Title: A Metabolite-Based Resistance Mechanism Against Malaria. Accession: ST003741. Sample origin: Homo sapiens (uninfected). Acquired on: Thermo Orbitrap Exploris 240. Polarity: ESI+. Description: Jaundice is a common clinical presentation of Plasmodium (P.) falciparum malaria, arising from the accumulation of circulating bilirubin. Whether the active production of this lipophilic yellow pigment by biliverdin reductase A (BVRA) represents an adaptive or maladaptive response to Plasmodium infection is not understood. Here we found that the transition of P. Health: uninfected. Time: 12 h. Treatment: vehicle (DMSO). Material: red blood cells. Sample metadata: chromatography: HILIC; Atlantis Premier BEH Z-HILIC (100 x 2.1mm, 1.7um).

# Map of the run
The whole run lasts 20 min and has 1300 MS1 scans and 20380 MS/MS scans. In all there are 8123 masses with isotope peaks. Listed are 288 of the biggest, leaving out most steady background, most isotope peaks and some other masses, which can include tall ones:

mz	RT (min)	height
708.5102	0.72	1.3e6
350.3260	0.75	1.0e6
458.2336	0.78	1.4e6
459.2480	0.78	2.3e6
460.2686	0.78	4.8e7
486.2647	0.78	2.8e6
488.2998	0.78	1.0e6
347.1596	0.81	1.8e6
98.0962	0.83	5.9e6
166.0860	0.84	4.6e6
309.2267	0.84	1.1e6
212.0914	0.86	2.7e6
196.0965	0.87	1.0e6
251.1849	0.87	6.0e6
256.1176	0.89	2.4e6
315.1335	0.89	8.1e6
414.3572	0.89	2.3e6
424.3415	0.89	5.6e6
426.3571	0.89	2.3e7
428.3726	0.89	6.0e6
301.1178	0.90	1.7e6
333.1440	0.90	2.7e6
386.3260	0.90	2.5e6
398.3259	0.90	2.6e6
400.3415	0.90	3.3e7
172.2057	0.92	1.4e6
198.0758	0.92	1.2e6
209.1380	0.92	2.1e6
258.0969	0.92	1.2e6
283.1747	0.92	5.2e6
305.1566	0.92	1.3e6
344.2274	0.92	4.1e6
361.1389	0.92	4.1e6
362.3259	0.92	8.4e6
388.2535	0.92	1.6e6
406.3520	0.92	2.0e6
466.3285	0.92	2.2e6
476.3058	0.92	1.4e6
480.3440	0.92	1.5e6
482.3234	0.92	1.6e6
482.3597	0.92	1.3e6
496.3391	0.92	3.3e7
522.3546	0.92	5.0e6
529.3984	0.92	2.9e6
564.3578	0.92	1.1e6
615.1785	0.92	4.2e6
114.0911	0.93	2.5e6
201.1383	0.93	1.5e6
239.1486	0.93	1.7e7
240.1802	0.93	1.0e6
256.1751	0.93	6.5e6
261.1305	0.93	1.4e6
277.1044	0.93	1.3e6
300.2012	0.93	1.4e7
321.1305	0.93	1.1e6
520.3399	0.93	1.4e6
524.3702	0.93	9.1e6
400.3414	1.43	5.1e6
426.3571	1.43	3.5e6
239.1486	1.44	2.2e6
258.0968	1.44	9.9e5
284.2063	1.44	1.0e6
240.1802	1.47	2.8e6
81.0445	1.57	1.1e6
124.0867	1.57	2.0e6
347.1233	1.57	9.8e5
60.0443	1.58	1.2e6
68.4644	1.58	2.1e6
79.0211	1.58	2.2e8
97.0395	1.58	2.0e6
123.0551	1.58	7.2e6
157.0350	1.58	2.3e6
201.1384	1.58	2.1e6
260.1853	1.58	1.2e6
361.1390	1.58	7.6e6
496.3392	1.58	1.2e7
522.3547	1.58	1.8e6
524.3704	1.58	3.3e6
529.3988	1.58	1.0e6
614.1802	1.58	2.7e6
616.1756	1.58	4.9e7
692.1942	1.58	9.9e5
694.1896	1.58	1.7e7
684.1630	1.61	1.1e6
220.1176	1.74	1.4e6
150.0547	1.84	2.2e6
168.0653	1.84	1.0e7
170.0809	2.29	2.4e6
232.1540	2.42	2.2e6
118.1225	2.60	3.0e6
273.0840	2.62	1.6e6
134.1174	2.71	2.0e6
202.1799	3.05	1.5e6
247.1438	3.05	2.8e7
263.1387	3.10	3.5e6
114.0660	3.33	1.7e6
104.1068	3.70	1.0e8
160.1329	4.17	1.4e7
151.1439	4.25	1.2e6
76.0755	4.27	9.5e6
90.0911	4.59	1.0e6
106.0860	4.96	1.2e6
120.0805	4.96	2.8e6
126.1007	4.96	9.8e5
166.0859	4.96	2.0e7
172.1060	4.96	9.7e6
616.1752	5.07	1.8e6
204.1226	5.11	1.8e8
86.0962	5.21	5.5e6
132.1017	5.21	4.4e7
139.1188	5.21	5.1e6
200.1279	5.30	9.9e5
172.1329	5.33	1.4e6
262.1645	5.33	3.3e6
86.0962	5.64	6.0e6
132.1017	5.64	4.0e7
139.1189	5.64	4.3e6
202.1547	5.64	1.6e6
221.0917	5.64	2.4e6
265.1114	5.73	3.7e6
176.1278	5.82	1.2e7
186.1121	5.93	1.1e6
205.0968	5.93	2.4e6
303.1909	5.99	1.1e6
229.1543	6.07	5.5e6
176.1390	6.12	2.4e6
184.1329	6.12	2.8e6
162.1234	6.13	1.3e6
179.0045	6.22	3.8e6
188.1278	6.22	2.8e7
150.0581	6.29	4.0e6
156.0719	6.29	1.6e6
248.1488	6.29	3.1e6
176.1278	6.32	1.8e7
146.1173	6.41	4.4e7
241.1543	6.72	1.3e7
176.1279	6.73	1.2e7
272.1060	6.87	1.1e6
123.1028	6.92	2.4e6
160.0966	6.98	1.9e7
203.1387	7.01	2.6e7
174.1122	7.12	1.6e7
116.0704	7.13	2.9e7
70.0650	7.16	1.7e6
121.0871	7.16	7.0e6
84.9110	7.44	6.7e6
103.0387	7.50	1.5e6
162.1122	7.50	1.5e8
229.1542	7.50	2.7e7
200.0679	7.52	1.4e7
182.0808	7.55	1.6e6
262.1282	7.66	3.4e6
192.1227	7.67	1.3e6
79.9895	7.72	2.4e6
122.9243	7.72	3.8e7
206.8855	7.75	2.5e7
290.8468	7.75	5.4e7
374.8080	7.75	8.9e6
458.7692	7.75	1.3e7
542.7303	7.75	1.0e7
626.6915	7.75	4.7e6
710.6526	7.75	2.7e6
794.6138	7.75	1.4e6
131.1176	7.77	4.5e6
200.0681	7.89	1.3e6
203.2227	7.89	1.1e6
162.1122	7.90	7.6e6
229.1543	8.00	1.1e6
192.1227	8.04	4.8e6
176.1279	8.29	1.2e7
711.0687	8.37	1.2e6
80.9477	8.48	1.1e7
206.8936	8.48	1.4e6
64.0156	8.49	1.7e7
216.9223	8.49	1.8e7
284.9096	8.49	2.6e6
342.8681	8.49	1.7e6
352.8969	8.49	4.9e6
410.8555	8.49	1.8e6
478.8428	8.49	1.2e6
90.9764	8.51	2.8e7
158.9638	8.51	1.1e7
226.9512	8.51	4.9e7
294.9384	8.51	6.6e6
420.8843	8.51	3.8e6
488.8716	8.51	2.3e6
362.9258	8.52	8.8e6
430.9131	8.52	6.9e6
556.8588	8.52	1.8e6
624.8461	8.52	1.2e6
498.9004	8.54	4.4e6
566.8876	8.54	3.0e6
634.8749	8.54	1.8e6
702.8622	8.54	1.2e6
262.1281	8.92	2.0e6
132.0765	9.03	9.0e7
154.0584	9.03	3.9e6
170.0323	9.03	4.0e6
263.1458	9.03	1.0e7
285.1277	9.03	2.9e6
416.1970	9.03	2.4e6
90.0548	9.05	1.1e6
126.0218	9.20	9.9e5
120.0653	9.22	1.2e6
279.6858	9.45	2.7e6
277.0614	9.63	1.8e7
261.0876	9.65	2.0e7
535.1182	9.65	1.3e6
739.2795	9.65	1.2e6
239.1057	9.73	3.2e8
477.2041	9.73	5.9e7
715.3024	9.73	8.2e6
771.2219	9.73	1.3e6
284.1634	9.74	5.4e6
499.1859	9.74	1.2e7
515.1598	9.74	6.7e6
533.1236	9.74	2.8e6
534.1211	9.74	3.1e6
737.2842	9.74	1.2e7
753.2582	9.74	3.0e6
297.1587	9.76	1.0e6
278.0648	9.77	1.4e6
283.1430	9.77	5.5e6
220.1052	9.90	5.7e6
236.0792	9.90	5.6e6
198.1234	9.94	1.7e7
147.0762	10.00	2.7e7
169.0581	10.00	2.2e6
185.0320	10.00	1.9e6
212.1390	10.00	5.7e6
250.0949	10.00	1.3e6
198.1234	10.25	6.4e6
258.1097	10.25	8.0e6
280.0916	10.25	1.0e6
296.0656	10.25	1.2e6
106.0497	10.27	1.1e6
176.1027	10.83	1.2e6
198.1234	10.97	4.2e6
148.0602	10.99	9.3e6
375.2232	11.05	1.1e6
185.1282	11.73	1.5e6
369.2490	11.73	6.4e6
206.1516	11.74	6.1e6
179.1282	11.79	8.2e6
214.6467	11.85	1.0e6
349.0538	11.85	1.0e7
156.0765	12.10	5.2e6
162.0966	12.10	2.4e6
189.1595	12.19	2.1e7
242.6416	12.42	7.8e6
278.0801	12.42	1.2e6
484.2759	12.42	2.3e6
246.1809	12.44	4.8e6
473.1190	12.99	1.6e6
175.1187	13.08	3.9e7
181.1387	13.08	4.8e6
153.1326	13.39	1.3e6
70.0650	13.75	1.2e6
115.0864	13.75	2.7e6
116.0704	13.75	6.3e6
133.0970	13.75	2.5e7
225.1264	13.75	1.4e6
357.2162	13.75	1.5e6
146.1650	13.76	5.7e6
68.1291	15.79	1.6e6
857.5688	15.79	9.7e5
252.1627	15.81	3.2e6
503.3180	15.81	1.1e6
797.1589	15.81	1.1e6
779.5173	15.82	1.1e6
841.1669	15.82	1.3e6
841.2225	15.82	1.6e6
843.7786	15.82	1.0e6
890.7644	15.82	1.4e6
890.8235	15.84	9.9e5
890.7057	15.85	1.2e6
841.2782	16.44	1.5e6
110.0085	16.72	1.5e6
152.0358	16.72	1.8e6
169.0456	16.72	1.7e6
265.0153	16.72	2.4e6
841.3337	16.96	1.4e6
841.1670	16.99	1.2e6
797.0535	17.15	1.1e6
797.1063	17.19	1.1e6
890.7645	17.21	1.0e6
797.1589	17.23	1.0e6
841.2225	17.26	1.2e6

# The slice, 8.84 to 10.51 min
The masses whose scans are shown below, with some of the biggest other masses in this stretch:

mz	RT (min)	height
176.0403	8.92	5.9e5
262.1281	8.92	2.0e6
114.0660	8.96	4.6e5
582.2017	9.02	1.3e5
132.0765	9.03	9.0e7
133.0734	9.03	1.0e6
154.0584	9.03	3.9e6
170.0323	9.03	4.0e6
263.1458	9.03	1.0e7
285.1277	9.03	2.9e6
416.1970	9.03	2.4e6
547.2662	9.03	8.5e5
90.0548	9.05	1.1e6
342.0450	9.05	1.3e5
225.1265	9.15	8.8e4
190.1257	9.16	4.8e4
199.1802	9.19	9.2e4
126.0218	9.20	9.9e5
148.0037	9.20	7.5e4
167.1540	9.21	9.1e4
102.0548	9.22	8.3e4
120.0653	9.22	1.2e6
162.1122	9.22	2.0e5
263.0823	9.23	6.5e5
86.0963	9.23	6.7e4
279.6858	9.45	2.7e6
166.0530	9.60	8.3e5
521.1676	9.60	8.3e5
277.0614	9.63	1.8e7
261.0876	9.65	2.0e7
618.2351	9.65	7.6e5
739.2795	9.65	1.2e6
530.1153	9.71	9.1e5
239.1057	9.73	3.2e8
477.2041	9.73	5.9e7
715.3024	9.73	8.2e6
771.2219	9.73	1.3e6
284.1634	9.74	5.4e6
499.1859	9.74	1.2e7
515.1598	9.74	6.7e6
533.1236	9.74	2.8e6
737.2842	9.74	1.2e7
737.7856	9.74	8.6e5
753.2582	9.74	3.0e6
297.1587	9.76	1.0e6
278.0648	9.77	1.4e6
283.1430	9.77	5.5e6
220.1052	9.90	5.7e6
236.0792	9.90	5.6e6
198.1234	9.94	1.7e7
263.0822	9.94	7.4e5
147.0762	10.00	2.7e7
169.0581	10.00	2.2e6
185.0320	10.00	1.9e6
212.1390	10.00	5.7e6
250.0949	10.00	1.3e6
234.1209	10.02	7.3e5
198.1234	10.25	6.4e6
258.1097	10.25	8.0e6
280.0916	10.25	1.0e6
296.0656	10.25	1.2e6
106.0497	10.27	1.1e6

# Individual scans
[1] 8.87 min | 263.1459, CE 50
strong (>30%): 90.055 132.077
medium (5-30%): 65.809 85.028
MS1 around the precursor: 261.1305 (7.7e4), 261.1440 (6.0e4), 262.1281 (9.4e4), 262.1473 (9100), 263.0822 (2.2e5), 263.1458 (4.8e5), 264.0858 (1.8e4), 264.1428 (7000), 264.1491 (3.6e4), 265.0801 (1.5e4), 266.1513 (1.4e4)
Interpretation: The ion is C8H19N6O4+. Confidence 1.00. Class: Carboxylic acids and derivatives.
Assigned peaks:
- 85.028 = C4H5O2+ (loss of C4H14N6O2)
- 90.055 = C3H8NO2+ (loss of C5H11N5O2)
- 132.077 = C4H10N3O2+ (loss of C4H9N3O2)

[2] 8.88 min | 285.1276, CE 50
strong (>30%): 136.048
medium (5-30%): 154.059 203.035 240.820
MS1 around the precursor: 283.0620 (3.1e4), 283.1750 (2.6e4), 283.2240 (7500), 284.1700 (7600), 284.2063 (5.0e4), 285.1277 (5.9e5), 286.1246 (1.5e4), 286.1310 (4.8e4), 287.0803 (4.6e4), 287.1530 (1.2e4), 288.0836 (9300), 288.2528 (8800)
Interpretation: Comes out with scan 1, and the two masses fit one molecule, C8H18N6O4, as [M+H]+ there and [M+Na]+ here. Going by this scan only: Tentatively Creatine, CN(CC(=O)O)C(=N)N (C4H9N3O2, [2M+Na]+). Confidence 0.68. Class: Carboxylic acids and derivatives. Another ion of the same compound would help confirm this.
Assigned peaks:
- 136.048 = C4H7N3NaO+ (loss of C4H11N3O3)
- 154.059 = C4H9N3NaO2+ (loss of C4H9N3O2)

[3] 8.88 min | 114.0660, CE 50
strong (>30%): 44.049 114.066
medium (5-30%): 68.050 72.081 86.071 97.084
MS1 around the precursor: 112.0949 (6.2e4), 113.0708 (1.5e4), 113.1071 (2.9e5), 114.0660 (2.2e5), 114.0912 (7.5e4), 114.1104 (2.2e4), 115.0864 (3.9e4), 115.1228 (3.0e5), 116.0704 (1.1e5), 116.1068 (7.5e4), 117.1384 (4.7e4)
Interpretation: Likely Creatinine, CN1CC(=O)NC1=N (C4H7N3O, [M+H]+). Confidence 0.85. Class: Carboxylic acids and derivatives.
Candidates for C4H7N3O [M+H]+, with the chance of each:
- Creatinine, CN1CC(=O)NC1=N: 0.85
- not listed: 0.15
Assigned peaks:
- 44.049 = C2H6N+ (loss of C2H2N2O)
- 86.071 = C3H8N3+ (loss of CO)
- 114.066 = C4H8N3O+ precursor

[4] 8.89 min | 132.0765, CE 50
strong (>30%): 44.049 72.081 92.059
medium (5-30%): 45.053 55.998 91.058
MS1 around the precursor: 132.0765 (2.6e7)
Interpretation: Appears at about the same time as scan 2, and together they fit one molecule, C4H9N3O2, as [2M+Na]+ there and [M+H]+ here. The ion is then C4H10N3O2+.

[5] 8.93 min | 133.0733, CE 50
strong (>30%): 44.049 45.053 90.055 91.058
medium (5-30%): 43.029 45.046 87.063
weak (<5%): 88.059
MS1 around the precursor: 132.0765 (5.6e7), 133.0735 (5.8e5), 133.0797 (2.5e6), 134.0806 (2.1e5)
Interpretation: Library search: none. Formula: undetermined. The spectrum may be mixed.

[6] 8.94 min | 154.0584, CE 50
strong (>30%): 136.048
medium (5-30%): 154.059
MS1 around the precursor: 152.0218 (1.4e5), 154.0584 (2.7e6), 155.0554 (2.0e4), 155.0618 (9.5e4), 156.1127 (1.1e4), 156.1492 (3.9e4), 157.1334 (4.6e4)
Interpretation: Comes out with scan 2, and together they fit one molecule, C4H9N3O2, as [2M+Na]+ there and [M+Na]+ here. So this ion is probably C4H9N3NaO2+.
Candidates for C4H9N3O2 [M+Na]+, with the chance of each:
- Creatine, CN(CC(=O)O)C(=N)N: 0.37
- not listed: 0.63
Assigned peaks:
- 136.048 = C4H7N3NaO+ (loss of H2O)
- 154.059 = C4H9N3NaO2+ precursor

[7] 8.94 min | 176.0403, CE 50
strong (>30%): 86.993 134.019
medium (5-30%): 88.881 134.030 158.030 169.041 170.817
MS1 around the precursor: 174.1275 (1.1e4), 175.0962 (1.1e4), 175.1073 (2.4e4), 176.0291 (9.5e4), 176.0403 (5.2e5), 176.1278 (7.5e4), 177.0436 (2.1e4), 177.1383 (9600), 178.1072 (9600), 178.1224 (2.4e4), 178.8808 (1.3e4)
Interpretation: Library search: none. Formula: undetermined. Losses from the precursor: H2O to 158.030, C2H2O to 134.030.

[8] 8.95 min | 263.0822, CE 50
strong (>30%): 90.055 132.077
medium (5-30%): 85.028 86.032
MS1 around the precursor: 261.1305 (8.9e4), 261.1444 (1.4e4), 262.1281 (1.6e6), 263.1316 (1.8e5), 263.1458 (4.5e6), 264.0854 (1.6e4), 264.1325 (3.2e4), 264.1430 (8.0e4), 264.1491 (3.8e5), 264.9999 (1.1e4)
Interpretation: Ion formula probably C8H20KN2O3S+. Another ion of the same compound would help confirm this. The spectrum may be mixed.

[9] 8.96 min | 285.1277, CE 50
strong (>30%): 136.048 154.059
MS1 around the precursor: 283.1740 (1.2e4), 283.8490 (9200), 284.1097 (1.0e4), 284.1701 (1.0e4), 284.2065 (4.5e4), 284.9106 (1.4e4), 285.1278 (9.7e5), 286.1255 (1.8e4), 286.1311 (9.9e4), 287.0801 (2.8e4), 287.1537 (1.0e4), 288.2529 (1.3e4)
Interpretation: Comes out with scan 1, and together they fit one molecule, C8H18N6O4, as [M+H]+ there and [M+Na]+ here. Going by this scan only: Tentatively Creatine, CN(CC(=O)O)C(=N)N (C4H9N3O2, [2M+Na]+). Confidence 0.69. Class: Carboxylic acids and derivatives. Another ion of the same compound would help confirm this.
Assigned peaks:
- 136.048 = C4H7N3NaO+ (loss of C4H11N3O3)
- 154.059 = C4H9N3NaO2+ (loss of C4H9N3O2)

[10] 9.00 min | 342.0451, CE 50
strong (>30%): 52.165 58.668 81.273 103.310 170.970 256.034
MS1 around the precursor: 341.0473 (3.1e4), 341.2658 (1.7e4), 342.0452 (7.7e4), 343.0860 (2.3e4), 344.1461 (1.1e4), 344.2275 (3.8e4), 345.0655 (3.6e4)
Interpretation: Reads as inorganic or metal-containing ion. This scan alone may not settle the call. Confidence 0.78.

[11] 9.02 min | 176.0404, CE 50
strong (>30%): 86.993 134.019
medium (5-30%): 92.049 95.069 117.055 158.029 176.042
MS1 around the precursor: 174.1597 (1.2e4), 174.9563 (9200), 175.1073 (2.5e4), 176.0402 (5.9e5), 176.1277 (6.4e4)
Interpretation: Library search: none. Formula: undetermined. Losses from the precursor: H2O to 158.029.

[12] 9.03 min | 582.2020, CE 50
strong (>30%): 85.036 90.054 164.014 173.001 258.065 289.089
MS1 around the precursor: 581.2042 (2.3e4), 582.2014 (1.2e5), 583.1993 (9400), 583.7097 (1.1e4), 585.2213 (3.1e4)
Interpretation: C23H27F3N9O6+ fits the precursor's mass; [M+H]+ of C23H26F3N9O6. Structure not assigned.
Assigned peaks:
- 90.054 = C3H8NO2+
- 173.001 = C2H3F2N2O5+

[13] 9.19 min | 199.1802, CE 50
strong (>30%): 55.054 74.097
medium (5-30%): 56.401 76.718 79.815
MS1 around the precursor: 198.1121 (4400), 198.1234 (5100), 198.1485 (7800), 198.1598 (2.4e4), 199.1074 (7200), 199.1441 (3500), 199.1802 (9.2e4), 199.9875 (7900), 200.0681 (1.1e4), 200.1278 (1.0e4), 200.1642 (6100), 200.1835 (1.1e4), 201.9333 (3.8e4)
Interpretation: The ion is C11H23N2O+. This scan alone may not settle the call. Confidence 0.94.
Candidates for C11H22N2O [M+H]+, with the chance of each:
- 3-cyclohexyl-1,1-diethylurea, CCN(CC)C(=O)NC1CCCCC1: 0.22
- not listed: 0.78
Assigned peaks:
- 55.054 = C4H7+ (loss of C7H16N2O)
- 74.097 = C4H12N+ (loss of C7H11NO)

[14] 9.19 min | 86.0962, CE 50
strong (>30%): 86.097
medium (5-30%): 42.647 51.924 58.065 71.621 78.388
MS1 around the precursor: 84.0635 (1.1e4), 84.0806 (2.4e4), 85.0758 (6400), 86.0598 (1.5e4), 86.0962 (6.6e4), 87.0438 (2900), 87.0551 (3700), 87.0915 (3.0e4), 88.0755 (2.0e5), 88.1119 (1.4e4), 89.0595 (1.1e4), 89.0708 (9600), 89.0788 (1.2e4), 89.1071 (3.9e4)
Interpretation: The ion is C5H12N+. This scan alone may not settle the call.

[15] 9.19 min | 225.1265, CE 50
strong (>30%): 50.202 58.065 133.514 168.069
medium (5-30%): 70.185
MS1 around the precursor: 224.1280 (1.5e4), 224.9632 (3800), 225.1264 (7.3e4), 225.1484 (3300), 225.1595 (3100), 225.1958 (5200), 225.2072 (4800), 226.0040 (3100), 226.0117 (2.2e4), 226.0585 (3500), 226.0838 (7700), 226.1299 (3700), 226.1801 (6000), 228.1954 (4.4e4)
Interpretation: The ion is C8H21N2O3S+. Confidence 0.99.
Assigned peaks:
- 58.065 = C3H8N+ (loss of C5H13NO3S)
- 168.069 = C5H14NO3S+ (loss of C3H7N)

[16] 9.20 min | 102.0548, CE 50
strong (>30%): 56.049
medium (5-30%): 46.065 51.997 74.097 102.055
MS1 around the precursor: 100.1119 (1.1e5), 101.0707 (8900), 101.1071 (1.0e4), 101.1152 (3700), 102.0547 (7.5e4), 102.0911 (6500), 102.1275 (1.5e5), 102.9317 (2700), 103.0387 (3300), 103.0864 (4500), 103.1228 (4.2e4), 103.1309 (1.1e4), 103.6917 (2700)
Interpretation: C4H8NO2+; most likely C4H7NO2 as [M+H]+. No structure assigned. Confidence 0.85. The spectrum may be mixed.
Assigned peaks:
- 46.065 = C2H8N+ (loss of C2O2)
- 56.049 = C3H6N+ (loss of CH2O2)
- 102.055 = C4H8NO2+ precursor

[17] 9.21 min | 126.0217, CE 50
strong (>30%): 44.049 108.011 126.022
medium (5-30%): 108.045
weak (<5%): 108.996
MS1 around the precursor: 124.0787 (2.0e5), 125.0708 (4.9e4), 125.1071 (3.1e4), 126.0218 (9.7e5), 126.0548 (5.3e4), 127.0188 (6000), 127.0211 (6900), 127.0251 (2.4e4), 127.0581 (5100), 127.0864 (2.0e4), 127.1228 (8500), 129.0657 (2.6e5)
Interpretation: [M+H]+ of C2H7NO3S: Taurine, NCCS(=O)(=O)O. Confidence 0.96. Class: Organic sulfonic acids and derivatives.
Candidates for C2H7NO3S [M+H]+, with the chance of each:
- Taurine, NCCS(=O)(=O)O: 0.96
- not listed: 0.04
Assigned peaks:
- 44.049 = C2H6N+ (loss of H2O3S)
- 108.011 = C2H6NO2S+ (loss of H2O)
- 108.996 = C2H5O3S+ (loss of NH3)
- 126.022 = C2H8NO3S+ precursor

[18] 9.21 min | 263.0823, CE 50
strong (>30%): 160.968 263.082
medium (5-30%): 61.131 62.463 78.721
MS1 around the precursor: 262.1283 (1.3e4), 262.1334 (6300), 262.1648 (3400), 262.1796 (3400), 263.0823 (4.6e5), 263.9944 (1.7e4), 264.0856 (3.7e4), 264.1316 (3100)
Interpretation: The ion is C8H20KN2O3S+. Another ion of the same compound would help confirm this.

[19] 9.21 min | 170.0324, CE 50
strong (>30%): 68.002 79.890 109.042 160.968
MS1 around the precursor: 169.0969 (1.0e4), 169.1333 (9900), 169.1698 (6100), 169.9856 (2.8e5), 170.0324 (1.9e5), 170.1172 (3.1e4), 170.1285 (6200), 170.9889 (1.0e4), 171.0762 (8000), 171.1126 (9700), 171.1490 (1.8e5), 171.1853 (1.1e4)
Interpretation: This mass peaks at the same time as that of scan 2, and the two masses fit one molecule, C4H9N3O2, as [2M+Na]+ there and [M+K]+ here. The ion is then C4H9KN3O2+.

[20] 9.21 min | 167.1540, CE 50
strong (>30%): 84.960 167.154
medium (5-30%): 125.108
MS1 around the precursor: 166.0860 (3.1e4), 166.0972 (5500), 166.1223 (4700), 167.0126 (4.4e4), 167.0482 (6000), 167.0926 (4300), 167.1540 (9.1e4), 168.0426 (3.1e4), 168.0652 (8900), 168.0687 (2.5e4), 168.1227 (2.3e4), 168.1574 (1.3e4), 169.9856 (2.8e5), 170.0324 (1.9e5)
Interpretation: The ion is C10H19N2+. This scan alone may not settle the call.

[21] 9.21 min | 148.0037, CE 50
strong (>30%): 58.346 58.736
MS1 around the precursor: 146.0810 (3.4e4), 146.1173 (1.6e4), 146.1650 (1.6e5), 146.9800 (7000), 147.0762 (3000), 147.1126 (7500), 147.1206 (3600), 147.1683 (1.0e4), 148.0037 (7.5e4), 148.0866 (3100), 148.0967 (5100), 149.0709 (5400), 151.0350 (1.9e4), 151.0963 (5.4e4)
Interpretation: Elutes with scan 17, and the two masses fit one molecule, C2H7NO3S, as [M+H]+ there and [M+Na]+ here. So this ion is probably C2H7NNaO3S+.

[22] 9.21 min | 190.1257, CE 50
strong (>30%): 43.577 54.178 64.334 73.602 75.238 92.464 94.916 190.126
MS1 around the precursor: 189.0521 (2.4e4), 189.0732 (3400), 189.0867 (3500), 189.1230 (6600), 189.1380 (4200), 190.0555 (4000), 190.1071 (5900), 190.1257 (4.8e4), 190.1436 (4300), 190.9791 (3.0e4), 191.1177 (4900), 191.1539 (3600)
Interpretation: The ion is C9H20NOS+. This scan alone may not settle the call. Some main peaks are unassigned, so the spectrum may be mixed.

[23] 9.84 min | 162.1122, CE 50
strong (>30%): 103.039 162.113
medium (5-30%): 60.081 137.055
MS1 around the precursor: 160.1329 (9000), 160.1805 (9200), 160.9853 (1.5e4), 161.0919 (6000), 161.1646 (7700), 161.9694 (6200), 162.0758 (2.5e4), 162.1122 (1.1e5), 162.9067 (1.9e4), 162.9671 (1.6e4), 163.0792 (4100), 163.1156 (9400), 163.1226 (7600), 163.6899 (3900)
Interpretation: The ion is C7H16NO3+. Confidence 1.00.
Assigned peaks:
- 60.081 = C3H10N+ (loss of C4H6O3)
- 103.039 = C4H7O3+ (loss of C3H9N)
- 162.113 = C7H16NO3+ precursor

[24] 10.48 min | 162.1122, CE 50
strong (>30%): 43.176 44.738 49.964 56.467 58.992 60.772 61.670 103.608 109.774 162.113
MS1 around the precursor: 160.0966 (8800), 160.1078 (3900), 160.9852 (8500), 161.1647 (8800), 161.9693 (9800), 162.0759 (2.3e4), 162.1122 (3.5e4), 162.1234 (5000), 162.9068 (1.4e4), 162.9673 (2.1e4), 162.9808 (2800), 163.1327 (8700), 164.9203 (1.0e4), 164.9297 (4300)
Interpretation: The ion is C7H16NO3+. This scan alone may not settle the call. Some main peaks are unassigned, so the spectrum may be mixed. The spectrum may be mixed.

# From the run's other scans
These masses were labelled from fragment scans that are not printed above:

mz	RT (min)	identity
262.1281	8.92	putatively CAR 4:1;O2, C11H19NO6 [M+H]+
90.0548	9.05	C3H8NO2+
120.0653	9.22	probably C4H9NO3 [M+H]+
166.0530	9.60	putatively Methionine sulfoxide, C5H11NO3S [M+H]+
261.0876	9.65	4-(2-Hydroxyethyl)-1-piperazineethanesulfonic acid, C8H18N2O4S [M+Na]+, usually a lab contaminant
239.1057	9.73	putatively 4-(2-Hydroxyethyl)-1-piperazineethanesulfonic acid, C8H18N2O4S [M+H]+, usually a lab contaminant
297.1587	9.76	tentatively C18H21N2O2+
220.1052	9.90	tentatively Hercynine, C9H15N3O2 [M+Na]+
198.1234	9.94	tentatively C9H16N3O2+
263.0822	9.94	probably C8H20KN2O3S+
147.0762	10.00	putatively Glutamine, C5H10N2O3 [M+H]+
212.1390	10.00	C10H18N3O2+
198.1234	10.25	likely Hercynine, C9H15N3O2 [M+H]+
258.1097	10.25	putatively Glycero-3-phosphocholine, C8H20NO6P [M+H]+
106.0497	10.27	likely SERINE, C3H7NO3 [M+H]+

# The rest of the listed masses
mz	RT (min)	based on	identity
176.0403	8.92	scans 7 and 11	unknown
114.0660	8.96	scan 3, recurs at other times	likely Creatinine, C4H7N3O [M+H]+ (perhaps background, or a peak's tail)
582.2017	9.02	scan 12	probably C23H26F3N9O6 [M+H]+
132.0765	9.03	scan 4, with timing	probably [M+H]+ of the molecule that gives 285.1277 (tentatively Creatine)
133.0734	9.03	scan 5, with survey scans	probably an isotope peak of 132.0765
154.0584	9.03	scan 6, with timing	probably [M+Na]+ of the molecule that gives 285.1277 (tentatively Creatine)
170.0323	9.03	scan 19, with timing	probably [M+K]+ of the molecule that gives 285.1277 (tentatively Creatine)
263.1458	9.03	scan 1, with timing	probably [2M+H]+ of the molecule that gives 285.1277 (tentatively Creatine)
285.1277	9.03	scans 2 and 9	tentatively Creatine, C4H9N3O2 [2M+Na]+
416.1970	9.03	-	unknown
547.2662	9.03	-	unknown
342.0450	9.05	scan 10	probably an inorganic or metal-containing ion
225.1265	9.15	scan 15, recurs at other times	C8H21N2O3S+ (perhaps background, or a peak's tail)
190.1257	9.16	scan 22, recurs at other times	probably C9H20NOS+ (the spectrum may be mixed) (perhaps background, or a peak's tail)
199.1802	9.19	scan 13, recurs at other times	probably C11H23N2O+ (perhaps background, or a peak's tail)
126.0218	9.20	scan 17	Taurine, C2H7NO3S [M+H]+
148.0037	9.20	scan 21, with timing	probably [M+Na]+ of the molecule that gives 126.0218 (Taurine)
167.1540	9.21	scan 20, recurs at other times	probably C10H19N2+ (perhaps background, or a peak's tail)
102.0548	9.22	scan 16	probably C4H7NO2 [M+H]+ (the spectrum may be mixed)
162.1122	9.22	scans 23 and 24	C7H16NO3+
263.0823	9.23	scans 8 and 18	tentatively C8H20KN2O3S+ (the spectrum may be mixed)
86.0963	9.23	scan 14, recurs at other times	probably C5H12N+ (perhaps background, or a peak's tail)
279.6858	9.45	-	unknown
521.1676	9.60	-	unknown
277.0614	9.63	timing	probably [M+K]+ of the molecule that gives 261.0876 (C8H18N2O4S), usually a lab contaminant
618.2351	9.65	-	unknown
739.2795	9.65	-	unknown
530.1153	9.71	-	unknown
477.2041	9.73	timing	probably [2M+H]+ of the molecule that gives 239.1057 (C8H18N2O4S), usually a lab contaminant
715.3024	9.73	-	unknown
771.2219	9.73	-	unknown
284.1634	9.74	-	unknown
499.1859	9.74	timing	probably [2M+Na]+ of the molecule that gives 239.1057 (C8H18N2O4S), usually a lab contaminant
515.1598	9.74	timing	probably [2M+K]+ of the molecule that gives 239.1057 (C8H18N2O4S), usually a lab contaminant
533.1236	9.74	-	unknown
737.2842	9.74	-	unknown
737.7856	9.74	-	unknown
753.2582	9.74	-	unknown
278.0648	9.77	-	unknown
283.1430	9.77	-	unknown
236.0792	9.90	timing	probably [M+K]+ of the molecule that gives 220.1052 (tentatively Hercynine)
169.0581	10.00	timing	probably [M+Na]+ of the molecule that gives 147.0762 (putatively Glutamine)
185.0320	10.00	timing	probably [M+K]+ of the molecule that gives 147.0762 (putatively Glutamine)
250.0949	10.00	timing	probably [M+K]+ of the molecule that gives 212.1390 (C10H17N3O2)
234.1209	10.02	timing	probably [M+Na]+ of the molecule that gives 212.1390 (C10H17N3O2)
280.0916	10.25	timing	probably [M+Na]+ of the molecule that gives 258.1097 (putatively Glycero-3-phosphocholine)
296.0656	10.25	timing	probably [M+K]+ of the molecule that gives 258.1097 (putatively Glycero-3-phosphocholine)

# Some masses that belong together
- At 9.03 min, 5 masses probably come from one molecule, tentatively Creatine (C4H9N3O2): 285.1277 [2M+Na]+, 132.0765 [M+H]+, 154.0584 [M+Na]+, 170.0323 [M+K]+ and 263.1458 [2M+H]+.
- At 9.20 min, 2 masses probably come from one molecule, Taurine (C2H7NO3S): 126.0218 [M+H]+ and 148.0037 [M+Na]+.
- At 9.65 min, 2 masses probably come from one molecule, 4-(2-Hydroxyethyl)-1-piperazineethanesulfonic acid (C8H18N2O4S), usually a lab contaminant: 261.0876 [M+Na]+ and 277.0614 [M+K]+.
- At 9.73 min, 4 masses probably come from one molecule, putatively 4-(2-Hydroxyethyl)-1-piperazineethanesulfonic acid (C8H18N2O4S), usually a lab contaminant: 239.1057 [M+H]+, 477.2041 [2M+H]+, 499.1859 [2M+Na]+ and 515.1598 [2M+K]+.
- At 9.90 min, 2 masses probably come from one molecule, tentatively Hercynine (C9H15N3O2): 220.1052 [M+Na]+ and 236.0792 [M+K]+.
- At 10.00 min, 3 masses probably come from one molecule, putatively Glutamine (C5H10N2O3): 147.0762 [M+H]+, 169.0581 [M+Na]+ and 185.0320 [M+K]+.
- At 10.00 min, 3 masses probably come from one molecule, C10H17N3O2: 212.1390 [M+H]+, 234.1209 [M+Na]+ and 250.0949 [M+K]+.
- At 10.25 min, 3 masses probably come from one molecule, putatively Glycero-3-phosphocholine (C8H20NO6P): 258.1097 [M+H]+, 280.0916 [M+Na]+ and 296.0656 [M+K]+.